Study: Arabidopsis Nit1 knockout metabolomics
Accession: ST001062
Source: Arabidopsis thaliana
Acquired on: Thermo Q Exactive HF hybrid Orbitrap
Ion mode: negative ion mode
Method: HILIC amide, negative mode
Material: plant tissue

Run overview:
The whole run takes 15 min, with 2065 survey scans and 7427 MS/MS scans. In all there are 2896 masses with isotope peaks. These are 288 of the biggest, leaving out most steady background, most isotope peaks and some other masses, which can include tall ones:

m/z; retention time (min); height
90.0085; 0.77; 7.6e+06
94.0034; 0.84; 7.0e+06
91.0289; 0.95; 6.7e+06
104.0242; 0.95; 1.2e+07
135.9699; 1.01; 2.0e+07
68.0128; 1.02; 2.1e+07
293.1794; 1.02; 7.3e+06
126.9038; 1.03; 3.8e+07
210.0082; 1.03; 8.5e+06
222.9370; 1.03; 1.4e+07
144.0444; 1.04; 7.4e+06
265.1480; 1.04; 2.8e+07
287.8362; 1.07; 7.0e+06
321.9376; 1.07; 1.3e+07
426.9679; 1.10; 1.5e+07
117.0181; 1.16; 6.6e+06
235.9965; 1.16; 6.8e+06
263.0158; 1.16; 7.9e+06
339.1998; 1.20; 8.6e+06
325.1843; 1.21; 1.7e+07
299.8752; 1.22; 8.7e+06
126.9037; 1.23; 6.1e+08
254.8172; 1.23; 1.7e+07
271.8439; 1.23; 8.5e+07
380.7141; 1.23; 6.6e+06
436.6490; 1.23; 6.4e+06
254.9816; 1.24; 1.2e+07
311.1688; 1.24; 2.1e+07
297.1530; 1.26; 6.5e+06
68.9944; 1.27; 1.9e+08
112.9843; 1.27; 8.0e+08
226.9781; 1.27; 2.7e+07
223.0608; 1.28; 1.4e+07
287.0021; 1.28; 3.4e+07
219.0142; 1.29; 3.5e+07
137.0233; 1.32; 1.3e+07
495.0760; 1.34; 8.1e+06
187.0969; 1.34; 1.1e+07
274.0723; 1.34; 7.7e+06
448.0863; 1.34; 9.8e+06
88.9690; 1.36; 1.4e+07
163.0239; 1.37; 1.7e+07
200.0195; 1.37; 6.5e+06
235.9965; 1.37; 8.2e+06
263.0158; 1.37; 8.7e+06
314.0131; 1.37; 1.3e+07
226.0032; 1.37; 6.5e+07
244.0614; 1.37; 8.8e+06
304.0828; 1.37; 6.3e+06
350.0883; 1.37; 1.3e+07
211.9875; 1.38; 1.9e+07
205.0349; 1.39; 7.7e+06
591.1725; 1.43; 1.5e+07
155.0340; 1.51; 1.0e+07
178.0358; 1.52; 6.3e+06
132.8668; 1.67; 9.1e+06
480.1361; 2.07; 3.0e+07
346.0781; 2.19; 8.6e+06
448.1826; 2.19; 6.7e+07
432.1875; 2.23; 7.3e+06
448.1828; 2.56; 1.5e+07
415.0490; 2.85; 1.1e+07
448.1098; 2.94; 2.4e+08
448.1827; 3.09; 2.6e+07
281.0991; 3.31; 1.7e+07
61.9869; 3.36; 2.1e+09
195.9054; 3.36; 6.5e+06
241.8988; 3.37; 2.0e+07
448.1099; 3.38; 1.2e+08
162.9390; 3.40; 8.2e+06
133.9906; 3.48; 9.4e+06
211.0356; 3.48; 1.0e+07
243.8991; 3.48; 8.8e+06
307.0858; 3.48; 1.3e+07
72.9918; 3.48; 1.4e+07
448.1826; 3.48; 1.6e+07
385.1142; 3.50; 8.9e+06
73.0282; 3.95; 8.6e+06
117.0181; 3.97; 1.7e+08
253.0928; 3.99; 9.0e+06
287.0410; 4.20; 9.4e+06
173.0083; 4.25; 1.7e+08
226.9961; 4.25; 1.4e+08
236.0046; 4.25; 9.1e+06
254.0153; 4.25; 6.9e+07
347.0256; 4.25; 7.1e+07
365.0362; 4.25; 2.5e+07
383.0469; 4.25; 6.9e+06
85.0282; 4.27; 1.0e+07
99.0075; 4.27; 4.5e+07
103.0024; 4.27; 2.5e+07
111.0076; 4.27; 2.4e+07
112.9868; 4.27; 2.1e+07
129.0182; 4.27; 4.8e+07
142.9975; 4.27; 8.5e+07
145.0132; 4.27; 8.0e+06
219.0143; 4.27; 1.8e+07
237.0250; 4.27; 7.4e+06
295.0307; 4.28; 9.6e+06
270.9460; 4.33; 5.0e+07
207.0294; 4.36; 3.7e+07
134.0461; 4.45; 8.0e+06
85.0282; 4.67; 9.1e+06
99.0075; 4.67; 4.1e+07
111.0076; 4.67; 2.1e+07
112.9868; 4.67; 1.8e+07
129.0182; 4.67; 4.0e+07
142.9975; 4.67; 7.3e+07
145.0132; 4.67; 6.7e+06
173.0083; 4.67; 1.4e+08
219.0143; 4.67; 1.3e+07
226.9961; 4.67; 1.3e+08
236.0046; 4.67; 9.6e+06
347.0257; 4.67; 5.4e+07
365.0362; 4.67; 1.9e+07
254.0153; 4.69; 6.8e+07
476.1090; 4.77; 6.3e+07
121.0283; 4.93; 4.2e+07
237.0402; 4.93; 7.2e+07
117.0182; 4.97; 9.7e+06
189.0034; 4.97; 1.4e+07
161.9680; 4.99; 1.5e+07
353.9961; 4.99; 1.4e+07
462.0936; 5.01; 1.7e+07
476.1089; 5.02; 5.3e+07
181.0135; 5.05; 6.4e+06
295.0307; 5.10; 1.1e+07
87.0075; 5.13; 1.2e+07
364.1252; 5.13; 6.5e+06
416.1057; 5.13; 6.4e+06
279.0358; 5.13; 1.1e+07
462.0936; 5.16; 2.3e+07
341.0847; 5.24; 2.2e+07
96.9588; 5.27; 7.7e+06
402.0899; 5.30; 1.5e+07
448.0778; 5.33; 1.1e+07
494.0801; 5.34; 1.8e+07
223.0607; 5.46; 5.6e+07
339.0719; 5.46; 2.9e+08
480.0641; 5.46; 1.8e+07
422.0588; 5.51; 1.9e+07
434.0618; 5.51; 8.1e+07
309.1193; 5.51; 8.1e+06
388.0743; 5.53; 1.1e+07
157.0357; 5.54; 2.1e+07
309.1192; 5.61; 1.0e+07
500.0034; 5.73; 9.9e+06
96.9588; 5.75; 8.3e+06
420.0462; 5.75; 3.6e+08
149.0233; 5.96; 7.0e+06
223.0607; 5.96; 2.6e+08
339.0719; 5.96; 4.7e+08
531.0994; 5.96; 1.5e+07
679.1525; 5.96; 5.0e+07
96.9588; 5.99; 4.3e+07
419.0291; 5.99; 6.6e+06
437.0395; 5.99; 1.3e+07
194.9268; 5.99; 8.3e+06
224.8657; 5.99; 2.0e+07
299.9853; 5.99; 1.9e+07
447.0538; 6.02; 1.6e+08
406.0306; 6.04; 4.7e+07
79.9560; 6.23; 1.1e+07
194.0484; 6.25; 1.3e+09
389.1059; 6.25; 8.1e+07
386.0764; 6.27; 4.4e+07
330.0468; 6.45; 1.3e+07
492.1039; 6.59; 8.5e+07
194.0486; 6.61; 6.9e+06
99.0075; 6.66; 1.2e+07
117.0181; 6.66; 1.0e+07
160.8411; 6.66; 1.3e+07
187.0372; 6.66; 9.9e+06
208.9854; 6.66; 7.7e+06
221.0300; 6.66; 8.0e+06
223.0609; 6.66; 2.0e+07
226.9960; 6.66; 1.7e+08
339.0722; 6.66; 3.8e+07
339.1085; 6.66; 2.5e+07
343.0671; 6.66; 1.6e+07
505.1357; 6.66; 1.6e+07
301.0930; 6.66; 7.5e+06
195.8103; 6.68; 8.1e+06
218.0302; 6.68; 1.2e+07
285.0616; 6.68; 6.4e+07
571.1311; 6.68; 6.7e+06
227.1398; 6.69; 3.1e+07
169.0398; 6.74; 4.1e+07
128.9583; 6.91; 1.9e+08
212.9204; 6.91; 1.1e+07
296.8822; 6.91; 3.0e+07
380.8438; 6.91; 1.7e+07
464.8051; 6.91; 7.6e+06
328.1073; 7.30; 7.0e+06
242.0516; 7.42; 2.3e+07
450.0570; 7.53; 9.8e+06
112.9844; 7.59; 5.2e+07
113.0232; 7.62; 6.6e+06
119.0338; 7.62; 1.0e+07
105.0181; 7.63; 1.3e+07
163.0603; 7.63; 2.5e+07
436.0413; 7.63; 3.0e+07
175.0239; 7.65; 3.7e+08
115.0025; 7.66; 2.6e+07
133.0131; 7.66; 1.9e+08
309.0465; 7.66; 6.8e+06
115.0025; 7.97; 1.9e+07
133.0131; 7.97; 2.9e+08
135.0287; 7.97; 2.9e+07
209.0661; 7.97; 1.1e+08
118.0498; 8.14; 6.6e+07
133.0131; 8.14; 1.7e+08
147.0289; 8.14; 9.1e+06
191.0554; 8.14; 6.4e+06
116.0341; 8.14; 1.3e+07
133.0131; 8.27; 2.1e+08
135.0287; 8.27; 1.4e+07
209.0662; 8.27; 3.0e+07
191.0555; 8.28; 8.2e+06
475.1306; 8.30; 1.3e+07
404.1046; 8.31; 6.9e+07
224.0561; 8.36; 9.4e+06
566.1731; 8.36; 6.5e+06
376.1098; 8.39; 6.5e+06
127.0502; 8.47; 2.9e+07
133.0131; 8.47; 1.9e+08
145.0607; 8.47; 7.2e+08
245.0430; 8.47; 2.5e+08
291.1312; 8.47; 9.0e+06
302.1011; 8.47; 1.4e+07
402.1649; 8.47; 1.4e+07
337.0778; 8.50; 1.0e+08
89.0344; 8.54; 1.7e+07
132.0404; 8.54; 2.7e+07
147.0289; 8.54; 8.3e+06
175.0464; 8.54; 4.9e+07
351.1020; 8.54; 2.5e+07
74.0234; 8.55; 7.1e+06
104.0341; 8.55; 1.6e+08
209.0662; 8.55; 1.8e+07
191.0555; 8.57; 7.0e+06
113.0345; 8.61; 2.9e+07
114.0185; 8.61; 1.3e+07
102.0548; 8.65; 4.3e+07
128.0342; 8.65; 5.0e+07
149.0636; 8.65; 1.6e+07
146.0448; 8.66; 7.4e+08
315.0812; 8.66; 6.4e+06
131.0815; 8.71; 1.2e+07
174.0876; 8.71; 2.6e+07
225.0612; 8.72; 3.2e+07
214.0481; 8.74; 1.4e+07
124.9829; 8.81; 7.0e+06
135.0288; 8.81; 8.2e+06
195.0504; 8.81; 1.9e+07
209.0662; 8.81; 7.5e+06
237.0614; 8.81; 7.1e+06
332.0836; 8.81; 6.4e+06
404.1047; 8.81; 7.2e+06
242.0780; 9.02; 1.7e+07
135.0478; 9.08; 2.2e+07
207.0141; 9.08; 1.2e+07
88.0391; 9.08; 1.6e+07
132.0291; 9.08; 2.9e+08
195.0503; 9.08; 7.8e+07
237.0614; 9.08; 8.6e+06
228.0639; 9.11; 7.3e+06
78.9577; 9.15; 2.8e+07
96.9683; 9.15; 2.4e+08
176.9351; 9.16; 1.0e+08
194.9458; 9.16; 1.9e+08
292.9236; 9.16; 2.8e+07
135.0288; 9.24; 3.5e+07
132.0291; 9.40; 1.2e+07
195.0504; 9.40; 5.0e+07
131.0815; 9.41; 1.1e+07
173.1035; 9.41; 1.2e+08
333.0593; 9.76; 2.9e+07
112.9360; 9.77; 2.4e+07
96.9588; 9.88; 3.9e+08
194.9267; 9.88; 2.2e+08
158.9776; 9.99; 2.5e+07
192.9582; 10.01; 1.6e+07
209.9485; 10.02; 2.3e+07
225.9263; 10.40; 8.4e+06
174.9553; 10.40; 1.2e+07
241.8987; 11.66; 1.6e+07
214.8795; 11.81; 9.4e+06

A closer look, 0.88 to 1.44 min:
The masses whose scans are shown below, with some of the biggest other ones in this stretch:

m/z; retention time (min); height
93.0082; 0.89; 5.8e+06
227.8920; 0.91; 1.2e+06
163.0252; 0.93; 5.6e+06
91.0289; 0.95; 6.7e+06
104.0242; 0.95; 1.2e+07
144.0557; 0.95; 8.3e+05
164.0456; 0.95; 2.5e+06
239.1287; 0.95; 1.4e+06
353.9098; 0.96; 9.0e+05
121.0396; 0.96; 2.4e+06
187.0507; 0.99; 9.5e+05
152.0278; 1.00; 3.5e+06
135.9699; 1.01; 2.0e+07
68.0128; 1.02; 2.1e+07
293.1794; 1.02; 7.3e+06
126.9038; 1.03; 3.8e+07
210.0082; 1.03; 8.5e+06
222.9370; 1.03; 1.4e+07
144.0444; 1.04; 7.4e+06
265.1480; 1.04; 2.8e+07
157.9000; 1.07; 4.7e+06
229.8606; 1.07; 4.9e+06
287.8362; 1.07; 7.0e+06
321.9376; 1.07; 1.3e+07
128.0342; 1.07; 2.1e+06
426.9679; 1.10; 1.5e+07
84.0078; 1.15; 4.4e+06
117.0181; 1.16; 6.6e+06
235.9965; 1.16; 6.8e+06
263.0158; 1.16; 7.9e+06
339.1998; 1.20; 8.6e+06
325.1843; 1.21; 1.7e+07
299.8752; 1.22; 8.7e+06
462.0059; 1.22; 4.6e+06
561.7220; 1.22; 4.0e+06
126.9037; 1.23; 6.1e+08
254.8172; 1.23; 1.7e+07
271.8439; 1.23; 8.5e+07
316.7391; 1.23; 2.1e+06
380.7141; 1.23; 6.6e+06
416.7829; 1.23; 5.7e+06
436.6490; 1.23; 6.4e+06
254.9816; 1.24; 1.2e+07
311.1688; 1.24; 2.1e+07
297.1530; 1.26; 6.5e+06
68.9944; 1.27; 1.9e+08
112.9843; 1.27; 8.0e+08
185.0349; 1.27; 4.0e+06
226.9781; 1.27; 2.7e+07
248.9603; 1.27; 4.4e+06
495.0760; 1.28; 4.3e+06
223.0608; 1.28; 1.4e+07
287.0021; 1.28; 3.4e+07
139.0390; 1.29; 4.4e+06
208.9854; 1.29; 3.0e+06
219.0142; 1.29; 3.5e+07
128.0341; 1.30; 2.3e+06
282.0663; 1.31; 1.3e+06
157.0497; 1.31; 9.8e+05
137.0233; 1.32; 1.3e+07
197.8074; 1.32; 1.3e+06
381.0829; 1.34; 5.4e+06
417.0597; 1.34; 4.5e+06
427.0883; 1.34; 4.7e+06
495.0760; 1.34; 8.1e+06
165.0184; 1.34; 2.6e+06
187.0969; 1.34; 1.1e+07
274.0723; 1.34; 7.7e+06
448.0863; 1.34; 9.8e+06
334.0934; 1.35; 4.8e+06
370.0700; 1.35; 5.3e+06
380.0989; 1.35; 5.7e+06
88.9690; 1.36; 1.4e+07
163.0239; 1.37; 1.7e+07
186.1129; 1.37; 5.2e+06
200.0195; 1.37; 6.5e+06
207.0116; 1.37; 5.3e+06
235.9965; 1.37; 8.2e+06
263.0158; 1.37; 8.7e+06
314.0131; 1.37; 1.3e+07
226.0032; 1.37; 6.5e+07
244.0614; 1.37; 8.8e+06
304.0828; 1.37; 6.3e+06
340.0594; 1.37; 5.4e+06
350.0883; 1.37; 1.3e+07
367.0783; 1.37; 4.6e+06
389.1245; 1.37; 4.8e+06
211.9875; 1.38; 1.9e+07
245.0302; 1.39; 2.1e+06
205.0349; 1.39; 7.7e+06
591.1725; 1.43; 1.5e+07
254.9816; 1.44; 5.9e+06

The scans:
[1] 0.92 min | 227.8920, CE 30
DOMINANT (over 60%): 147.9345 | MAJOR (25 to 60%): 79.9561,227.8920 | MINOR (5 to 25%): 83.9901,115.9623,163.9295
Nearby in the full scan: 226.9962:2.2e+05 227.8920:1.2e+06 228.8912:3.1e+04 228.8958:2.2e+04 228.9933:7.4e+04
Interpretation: Likely inorganic or metal-containing ion.

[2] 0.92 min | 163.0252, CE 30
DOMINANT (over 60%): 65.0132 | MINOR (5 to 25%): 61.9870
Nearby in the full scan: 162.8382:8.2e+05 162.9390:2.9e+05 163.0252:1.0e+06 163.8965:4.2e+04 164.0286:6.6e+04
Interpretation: Ion formula probably C5H7O6-. Another ion of the same compound would help confirm this. Some main peaks are unassigned, so the spectrum may be mixed. The spectrum may be mixed.

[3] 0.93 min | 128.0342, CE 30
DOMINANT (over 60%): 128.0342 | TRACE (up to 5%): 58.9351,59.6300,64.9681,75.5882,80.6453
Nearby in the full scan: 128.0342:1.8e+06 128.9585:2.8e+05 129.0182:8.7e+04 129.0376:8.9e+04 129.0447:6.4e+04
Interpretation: Ion formula probably C5H6NO3-. This scan alone may not settle the call.

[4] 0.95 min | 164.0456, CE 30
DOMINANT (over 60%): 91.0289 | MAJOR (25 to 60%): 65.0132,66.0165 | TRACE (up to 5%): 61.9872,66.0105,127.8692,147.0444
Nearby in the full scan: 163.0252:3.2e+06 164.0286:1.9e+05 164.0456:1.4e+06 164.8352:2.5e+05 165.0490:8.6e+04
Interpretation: Ion formula probably C7H6N3O2-. Another ion of the same compound would help confirm this.
Peak formulas, by exact mass:
  91.0289: C5H3N2- (loss of C2H3NO2)
  65.0132: C3HN2- (loss of C4H5NO2)

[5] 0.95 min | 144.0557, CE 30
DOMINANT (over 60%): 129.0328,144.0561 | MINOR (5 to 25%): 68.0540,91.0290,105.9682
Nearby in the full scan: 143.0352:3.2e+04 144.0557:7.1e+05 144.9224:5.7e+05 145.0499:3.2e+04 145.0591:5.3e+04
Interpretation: Likely formula C8H7N3 ([M-H]-, ion C8H6N3-). This scan alone may not settle the call.
Peak formulas, by exact mass:
  144.0561: C8H6N3- precursor
  91.0290: C5H3N2- (loss of C3H3N)

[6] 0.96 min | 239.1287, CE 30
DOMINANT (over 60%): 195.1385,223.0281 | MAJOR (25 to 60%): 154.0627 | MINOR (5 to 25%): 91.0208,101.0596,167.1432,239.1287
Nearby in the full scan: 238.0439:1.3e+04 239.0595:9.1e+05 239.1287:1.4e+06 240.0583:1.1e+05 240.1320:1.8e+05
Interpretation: Likely formula C13H20O4 ([M-H]-, ion C13H19O4-).
Candidates for C13H20O4 [M-H]-, with the chance of each:
  CC(C)CC(=O)C1=C(O)C(CC(C)C)OC1=O (0.20)
  other (0.80)
Peak formulas, by exact mass:
  239.1287: C13H19O4- precursor
  195.1385: C12H19O2- (loss of CO2)
  167.1432: C11H19O- (loss of C2O3)
  154.0627: C8H10O3-•
  101.0596: C5H9O2-

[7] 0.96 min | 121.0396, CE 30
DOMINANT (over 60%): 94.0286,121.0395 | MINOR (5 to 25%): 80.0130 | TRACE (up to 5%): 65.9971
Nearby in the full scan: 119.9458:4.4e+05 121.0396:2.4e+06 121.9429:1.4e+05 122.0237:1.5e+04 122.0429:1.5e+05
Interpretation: Likely formula C6H6N2O ([M-H]-, ion C6H5N2O-).
Peak formulas, by exact mass:
  121.0395: C6H5N2O- precursor
  94.0286: C5H4NO- (loss of HCN)
  80.0130: C4H2NO- (loss of C2H3N)
  65.9971: C3NO- (loss of C3H5N)

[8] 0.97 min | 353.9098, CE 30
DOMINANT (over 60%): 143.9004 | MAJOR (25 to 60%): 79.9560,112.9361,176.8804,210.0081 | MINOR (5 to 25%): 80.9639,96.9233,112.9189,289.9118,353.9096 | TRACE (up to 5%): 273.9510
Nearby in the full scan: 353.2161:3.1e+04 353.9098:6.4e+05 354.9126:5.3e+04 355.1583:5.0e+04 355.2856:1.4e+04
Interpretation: Likely inorganic or metal-containing ion.

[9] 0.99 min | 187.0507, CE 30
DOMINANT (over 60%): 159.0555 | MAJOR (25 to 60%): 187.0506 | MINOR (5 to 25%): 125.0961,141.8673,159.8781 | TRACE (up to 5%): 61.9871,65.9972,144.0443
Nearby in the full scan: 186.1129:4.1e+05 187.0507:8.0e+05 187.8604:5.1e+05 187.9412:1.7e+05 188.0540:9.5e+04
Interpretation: Ion formula probably C10H7N2O2-.
Peak formulas, by exact mass:
  187.0506: C10H7N2O2- precursor
  159.0555: C9H7N2O- (loss of CO)

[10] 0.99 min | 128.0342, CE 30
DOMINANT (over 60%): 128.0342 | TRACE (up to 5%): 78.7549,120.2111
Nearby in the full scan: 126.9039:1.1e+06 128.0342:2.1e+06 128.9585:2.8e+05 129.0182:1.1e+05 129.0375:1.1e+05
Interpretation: Ion formula probably C5H6NO3-. This scan alone may not settle the call.

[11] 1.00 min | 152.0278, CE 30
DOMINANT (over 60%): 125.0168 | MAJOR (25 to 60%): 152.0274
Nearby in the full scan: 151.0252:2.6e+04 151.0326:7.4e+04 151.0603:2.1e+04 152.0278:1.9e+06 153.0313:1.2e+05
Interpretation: Likely formula C6H7N3S ([M-H]-, ion C6H6N3S-).
Peak formulas, by exact mass:
  152.0274: C6H6N3S- precursor
  125.0168: C5H5N2S- (loss of HCN)

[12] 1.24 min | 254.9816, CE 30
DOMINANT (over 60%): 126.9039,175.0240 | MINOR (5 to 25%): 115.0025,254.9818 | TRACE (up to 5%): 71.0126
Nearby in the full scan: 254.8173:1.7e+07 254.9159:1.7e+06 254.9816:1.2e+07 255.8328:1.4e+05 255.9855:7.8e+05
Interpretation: Likely formula C6H8O9S ([M-H]-, ion C6H7O9S-). The spectrum may be mixed.

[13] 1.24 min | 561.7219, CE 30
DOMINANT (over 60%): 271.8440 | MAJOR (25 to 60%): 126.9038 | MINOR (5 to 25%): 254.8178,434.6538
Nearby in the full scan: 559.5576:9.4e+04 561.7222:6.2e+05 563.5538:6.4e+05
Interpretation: Likely inorganic or metal-containing ion.

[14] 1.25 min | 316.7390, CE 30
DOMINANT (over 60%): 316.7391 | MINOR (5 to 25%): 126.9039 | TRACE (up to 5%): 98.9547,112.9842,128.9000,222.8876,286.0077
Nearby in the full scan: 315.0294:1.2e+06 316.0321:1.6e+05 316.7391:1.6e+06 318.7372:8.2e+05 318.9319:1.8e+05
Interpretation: Likely inorganic or metal-containing ion.

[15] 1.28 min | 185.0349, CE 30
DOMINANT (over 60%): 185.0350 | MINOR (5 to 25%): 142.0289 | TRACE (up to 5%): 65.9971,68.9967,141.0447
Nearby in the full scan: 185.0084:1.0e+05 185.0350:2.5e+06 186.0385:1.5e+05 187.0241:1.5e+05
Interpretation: Likely formula C10H6N2O2 ([M-H]-, ion C10H5N2O2-).
Peak formulas, by exact mass:
  185.0350: C10H5N2O2- precursor
  141.0447: C9H5N2- (loss of CO2)
  68.9967: C3HO2-
  65.9971: C3NO-

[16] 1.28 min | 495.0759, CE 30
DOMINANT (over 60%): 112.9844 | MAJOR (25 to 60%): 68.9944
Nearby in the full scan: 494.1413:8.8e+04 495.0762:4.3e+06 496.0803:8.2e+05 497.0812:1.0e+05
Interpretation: Likely formula C17H18O10 ([M+CF3COO]-, ion C19H18F3O12-). Another ion of the same compound would help confirm this.
Peak formulas, by exact mass:
  112.9844: C2F3O2-
  68.9944: CF3-

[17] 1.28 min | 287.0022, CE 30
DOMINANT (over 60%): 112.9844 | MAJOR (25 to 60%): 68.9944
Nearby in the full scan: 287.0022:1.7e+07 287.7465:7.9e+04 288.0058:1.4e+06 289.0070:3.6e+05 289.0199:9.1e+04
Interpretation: Tentatively Dehydroascorbic acid, O=C1OC(C(O)CO)C(=O)C1=O (C6H6O6, [M+CF3COO]-). Another ion of the same compound would help confirm this.
Peak formulas, by exact mass:
  112.9844: C2F3O2-
  68.9944: CF3-

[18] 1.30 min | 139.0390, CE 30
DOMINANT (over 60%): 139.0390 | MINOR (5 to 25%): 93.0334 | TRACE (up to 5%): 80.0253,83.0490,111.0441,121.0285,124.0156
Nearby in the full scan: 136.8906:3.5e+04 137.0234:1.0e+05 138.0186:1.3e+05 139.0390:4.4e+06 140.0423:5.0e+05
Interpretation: Composition C7H7O3-; not identified further. Class: Phenols.
Peak formulas, by exact mass:
  139.0390: C7H7O3- precursor
  124.0156: C6H4O3-•
  121.0285: C7H5O2- (loss of H2O)
  111.0441: C6H7O2- (loss of CO)
  93.0334: C6H5O- (loss of CH2O2)
  83.0490: C5H7O- (loss of C2O2)

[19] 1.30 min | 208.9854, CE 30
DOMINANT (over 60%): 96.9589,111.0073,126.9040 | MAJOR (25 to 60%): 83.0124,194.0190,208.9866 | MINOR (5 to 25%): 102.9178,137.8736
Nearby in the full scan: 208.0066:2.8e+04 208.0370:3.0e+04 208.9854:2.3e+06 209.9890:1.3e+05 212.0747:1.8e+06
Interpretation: Precursor loses H3PO4 to 111.0073. By mass alone: 111.0073 C5H3O3-.

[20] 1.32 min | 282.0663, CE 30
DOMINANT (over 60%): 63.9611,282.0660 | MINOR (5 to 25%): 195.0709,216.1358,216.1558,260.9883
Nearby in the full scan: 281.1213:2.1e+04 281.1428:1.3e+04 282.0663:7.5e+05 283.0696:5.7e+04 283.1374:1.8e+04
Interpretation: No annotation.

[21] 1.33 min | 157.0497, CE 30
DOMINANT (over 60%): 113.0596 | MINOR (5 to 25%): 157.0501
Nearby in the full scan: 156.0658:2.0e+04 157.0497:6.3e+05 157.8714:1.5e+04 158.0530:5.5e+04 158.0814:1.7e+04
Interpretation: Ion formula probably C7H9O4-. Another ion of the same compound would help confirm this.
Peak formulas, by exact mass:
  157.0501: C7H9O4- precursor
  113.0596: C6H9O2- (loss of CO2)

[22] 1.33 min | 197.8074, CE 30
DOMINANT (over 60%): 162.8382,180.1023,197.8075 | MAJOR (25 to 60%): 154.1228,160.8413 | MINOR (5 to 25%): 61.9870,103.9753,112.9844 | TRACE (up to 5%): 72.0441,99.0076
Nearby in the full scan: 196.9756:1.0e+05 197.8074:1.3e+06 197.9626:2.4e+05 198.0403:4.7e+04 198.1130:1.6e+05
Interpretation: Likely inorganic or metal-containing ion.

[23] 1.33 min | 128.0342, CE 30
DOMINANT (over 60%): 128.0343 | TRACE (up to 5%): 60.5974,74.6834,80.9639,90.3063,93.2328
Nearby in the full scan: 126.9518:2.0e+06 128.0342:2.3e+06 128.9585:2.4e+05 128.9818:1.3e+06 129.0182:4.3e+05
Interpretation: Ion formula probably C5H6NO3-. This scan alone may not settle the call.

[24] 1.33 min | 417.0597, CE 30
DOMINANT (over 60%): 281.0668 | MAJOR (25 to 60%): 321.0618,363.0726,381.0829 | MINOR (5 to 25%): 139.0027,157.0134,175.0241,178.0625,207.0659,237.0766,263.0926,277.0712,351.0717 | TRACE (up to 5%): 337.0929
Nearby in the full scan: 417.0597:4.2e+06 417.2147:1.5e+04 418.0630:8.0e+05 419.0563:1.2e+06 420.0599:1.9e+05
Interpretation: Composition C17H18ClO10-; not identified further. Another ion of the same compound would help confirm this.

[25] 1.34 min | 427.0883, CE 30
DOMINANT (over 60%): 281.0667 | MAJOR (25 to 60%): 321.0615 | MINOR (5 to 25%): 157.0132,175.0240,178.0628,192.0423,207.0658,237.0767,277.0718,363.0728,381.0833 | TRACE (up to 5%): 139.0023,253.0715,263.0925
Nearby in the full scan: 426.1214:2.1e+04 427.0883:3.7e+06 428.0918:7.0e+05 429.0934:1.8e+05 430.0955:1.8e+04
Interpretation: Elutes with scan 24, and the two masses fit one molecule, C17H18O10, as [M+Cl]- there and [M+HCOO]- here. That would make the ion C18H19O12-.

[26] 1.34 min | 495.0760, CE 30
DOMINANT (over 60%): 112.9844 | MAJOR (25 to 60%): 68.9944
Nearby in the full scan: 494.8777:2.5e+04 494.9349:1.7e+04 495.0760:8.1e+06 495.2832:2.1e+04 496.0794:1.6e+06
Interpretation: Elutes with scan 24, and the two masses fit one molecule, C17H18O10, as [M+Cl]- there and [M+CF3COO]- here. That would make the ion C19H18F3O12-.
Peak formulas, by exact mass:
  112.9844: C2F3O2-
  68.9944: CF3-

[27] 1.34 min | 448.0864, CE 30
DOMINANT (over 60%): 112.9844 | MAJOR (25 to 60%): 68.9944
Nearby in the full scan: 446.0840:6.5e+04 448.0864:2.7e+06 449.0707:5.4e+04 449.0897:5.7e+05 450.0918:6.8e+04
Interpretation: Ion formula probably C18H17F3NO9-. Another ion of the same compound would help confirm this.
Peak formulas, by exact mass:
  112.9844: C2F3O2-
  68.9944: CF3-

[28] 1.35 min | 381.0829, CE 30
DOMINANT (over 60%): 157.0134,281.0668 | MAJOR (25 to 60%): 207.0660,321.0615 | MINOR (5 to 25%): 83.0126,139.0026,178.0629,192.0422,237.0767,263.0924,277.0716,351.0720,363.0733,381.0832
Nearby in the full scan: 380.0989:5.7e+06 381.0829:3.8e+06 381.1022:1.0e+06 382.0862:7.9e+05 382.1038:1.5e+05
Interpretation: Appears at about the same time as scan 26, and together they fit one molecule, C17H18O10, as [M+CF3COO]- there and [M-H]- here. That would make the ion C17H17O10-.

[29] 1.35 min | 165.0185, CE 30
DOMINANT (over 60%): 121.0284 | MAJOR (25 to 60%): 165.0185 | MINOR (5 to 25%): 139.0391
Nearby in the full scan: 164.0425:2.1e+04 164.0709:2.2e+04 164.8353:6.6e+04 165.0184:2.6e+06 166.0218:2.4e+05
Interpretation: Likely formula C8H6O4 ([M-H]-, ion C8H5O4-). This scan alone may not settle the call.
Peak formulas, by exact mass:
  165.0185: C8H5O4- precursor
  121.0284: C7H5O2- (loss of CO2)

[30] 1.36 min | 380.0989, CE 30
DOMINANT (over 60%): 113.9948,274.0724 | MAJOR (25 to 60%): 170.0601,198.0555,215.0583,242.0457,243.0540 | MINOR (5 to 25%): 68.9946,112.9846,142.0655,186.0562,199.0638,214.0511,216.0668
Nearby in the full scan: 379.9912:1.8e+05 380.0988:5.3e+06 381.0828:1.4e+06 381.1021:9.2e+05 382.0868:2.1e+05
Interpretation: Composition C17H18NO9-; not identified further. Another ion of the same compound would help confirm this.

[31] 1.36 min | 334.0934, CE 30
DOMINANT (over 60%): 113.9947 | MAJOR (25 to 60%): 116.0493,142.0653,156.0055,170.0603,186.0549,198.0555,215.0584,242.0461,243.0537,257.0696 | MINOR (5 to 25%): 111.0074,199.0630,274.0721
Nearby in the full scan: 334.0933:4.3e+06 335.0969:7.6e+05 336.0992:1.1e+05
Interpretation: Elutes with scan 30, and the two masses fit one molecule, C16H17NO7, as [M+HCOO]- there and [M-H]- here. That would make the ion C16H16NO7-.
Peak formulas, by exact mass:
  215.0584: C12H9NO3-•
  199.0630: C12H9NO2-•
  198.0555: C12H8NO2-
  186.0549: C11H8NO2-
  170.0603: C11H8NO-
  156.0055: C6H4O5-•
  142.0653: C10H8N-
  116.0493: C8H6N-
  113.9947: C4H2O4-•
  111.0074: C5H3O3-

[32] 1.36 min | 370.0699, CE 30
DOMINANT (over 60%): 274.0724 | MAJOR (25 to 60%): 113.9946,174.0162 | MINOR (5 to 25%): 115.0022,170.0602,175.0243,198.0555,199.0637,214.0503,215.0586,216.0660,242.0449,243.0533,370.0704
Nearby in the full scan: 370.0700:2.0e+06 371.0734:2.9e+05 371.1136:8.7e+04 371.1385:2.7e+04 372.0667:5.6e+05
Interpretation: Elutes with scan 30, and together they fit one molecule, C16H17NO7, as [M+HCOO]- there and [M+Cl]- here. That would make the ion C16H17ClNO7-.

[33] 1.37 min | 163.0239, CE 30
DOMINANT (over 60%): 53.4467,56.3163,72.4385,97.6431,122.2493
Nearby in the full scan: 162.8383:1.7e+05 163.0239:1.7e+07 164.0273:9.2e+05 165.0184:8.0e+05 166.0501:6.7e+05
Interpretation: Ion formula probably C5H7O6-. Another ion of the same compound would help confirm this.

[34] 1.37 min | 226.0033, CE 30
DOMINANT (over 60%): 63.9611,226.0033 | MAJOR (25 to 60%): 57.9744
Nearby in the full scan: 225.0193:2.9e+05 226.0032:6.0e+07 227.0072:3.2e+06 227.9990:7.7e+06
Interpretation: Ranked ion formulas (unconfirmed): C5H8NO7S- 0.09.

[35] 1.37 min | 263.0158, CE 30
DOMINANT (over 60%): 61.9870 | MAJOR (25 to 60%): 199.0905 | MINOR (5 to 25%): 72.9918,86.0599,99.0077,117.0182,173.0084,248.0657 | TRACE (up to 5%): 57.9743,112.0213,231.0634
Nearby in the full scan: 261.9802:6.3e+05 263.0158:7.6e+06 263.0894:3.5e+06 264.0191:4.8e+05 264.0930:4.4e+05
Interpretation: Likely inorganic or metal-containing ion. This scan alone may not settle the call.

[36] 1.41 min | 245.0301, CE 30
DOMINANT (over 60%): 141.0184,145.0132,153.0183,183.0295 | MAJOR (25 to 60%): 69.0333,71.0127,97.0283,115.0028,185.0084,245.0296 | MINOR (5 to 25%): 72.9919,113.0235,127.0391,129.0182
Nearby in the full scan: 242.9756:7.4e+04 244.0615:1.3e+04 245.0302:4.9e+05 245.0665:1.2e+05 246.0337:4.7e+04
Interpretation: Composition C9H9O8-; not identified further.
Peak formulas, by exact mass:
  245.0296: C9H9O8- precursor
  185.0084: C7H5O6- (loss of C2H4O2)
  183.0295: C8H7O5- (loss of CH2O3)
  153.0183: C7H5O4- (loss of C2H4O4)
  145.0132: C5H5O5-
  141.0184: C6H5O4-
  129.0182: C5H5O4-
  127.0391: C6H7O3-
  115.0028: C4H3O4-
  113.0235: C5H5O3-
  97.0283: C5H5O2-
  72.9919: C2HO3-
  71.0127: C3H3O2-
  69.0333: C4H5O-

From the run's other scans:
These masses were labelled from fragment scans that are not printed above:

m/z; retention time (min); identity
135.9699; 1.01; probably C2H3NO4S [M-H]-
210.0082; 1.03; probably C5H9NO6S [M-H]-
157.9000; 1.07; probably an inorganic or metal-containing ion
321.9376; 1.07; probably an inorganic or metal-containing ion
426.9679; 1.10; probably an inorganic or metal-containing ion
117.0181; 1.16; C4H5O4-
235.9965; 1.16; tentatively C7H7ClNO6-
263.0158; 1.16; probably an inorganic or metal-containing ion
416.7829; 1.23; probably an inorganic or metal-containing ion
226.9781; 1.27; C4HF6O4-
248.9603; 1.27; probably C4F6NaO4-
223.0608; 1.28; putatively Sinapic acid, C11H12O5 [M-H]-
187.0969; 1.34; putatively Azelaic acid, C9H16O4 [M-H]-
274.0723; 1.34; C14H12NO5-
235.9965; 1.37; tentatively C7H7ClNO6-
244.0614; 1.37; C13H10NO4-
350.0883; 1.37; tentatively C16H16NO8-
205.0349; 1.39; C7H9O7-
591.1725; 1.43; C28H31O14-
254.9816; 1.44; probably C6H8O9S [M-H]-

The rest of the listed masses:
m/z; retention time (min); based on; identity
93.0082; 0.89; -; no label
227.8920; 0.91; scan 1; probably an inorganic or metal-containing ion
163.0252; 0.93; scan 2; tentatively C5H7O6- (the spectrum may be mixed)
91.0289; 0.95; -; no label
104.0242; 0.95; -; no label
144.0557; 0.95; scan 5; probably C8H7N3 [M-H]-
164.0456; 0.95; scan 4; tentatively C7H6N3O2-
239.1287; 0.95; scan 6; probably C13H20O4 [M-H]-
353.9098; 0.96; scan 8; probably an inorganic or metal-containing ion
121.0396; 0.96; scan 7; probably C6H6N2O [M-H]-
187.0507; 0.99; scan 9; tentatively C10H7N2O2-
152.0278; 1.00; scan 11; probably C6H7N3S [M-H]-
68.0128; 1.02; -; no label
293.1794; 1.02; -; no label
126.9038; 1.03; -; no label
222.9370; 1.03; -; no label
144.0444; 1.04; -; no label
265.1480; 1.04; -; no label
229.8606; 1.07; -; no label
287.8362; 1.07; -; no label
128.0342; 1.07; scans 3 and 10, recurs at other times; tentatively C5H6NO3- (perhaps background, or a peak's tail)
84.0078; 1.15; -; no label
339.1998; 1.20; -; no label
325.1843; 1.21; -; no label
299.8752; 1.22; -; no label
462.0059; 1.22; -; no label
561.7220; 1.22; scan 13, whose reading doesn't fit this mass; no label
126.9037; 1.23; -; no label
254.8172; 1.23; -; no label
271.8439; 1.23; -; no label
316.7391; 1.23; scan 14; probably an inorganic or metal-containing ion
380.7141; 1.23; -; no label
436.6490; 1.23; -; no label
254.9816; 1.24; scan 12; probably C6H8O9S [M-H]- (the spectrum may be mixed)
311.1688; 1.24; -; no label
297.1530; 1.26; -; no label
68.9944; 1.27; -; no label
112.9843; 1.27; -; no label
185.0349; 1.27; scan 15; probably C10H6N2O2 [M-H]-
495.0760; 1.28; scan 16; probably C17H18O10 [M+CF3COO]-
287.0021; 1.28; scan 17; tentatively Dehydroascorbic acid, C6H6O6 [M+CF3COO]-
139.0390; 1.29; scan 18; C7H7O3-
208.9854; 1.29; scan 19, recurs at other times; no label (perhaps background, or a peak's tail)
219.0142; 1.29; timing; probably [M+HCOO]- of the molecule that gives 287.0021 (tentatively Dehydroascorbic acid)
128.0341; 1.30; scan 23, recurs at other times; tentatively C5H6NO3- (perhaps background, or a peak's tail)
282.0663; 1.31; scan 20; no label
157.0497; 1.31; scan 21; tentatively C7H9O4-
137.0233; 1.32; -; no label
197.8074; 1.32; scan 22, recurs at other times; probably an inorganic or metal-containing ion (perhaps background, or a peak's tail)
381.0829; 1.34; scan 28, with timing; probably [M-H]- of the molecule that gives 495.0760 (C17H18O10)
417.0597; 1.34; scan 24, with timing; probably [M+Cl]- of the molecule that gives 495.0760 (C17H18O10)
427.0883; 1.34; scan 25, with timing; probably [M+HCOO]- of the molecule that gives 495.0760 (C17H18O10)
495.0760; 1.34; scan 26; probably C17H18O10 [M+CF3COO]-
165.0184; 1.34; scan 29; probably C8H6O4 [M-H]-
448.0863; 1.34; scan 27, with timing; tentatively C18H17F3NO9-, though it may just be [M+HCOO+HCOONa]- of the molecule that gives 380.0989 (C16H17NO7)
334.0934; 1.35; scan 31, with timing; probably [M-H]- of the molecule that gives 380.0989 (C16H17NO7)
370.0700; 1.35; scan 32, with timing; probably [M+Cl]- of the molecule that gives 380.0989 (C16H17NO7)
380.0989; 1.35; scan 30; probably C17H18NO9-, which with 334.0934 and 370.0700 fits [M+HCOO]- of C16H17NO7
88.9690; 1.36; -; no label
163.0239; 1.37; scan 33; tentatively C5H7O6-
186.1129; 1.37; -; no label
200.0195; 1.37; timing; probably [M-H]- of the molecule that gives 235.9965 (tentatively C7H7NO6)
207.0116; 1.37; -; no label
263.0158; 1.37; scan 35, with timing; probably [M+NO3]- of the molecule that gives 235.9965 (tentatively C7H7NO6)
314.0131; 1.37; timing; probably [M+CF3COO]- of the molecule that gives 235.9965 (tentatively C7H7NO6)
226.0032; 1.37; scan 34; no label
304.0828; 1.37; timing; probably [M-H]- of the molecule that gives 350.0883 (tentatively C15H15NO6)
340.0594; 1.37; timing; probably [M+Cl]- of the molecule that gives 350.0883 (tentatively C15H15NO6)
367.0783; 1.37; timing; probably [M+NO3]- of the molecule that gives 350.0883 (tentatively C15H15NO6)
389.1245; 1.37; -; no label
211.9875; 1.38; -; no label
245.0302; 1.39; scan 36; C9H9O8-

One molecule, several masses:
- At 1.28 min, 2 masses probably come from one molecule, tentatively Dehydroascorbic acid (C6H6O6): 287.0021 [M+CF3COO]- and 219.0142 [M+HCOO]-.
- At 1.34 min, 4 masses probably come from one molecule, C17H18O10: 495.0760 [M+CF3COO]-, 381.0829 [M-H]-, 427.0883 [M+HCOO]- and 417.0597 [M+Cl]-.
- At 1.35 min, 3 masses probably come from one molecule, C16H17NO7: 380.0989 [M+HCOO]-, 334.0934 [M-H]- and 370.0700 [M+Cl]-.
- At 1.37 min, 4 masses probably come from one molecule, C7H7NO6: 235.9965 [M+Cl]-, 200.0195 [M-H]-, 263.0158 [M+NO3]- and 314.0131 [M+CF3COO]-.
- At 1.37 min, 4 masses probably come from one molecule, C15H15NO6: 350.0883 [M+HCOO]-, 304.0828 [M-H]-, 340.0594 [M+Cl]- and 367.0783 [M+NO3]-.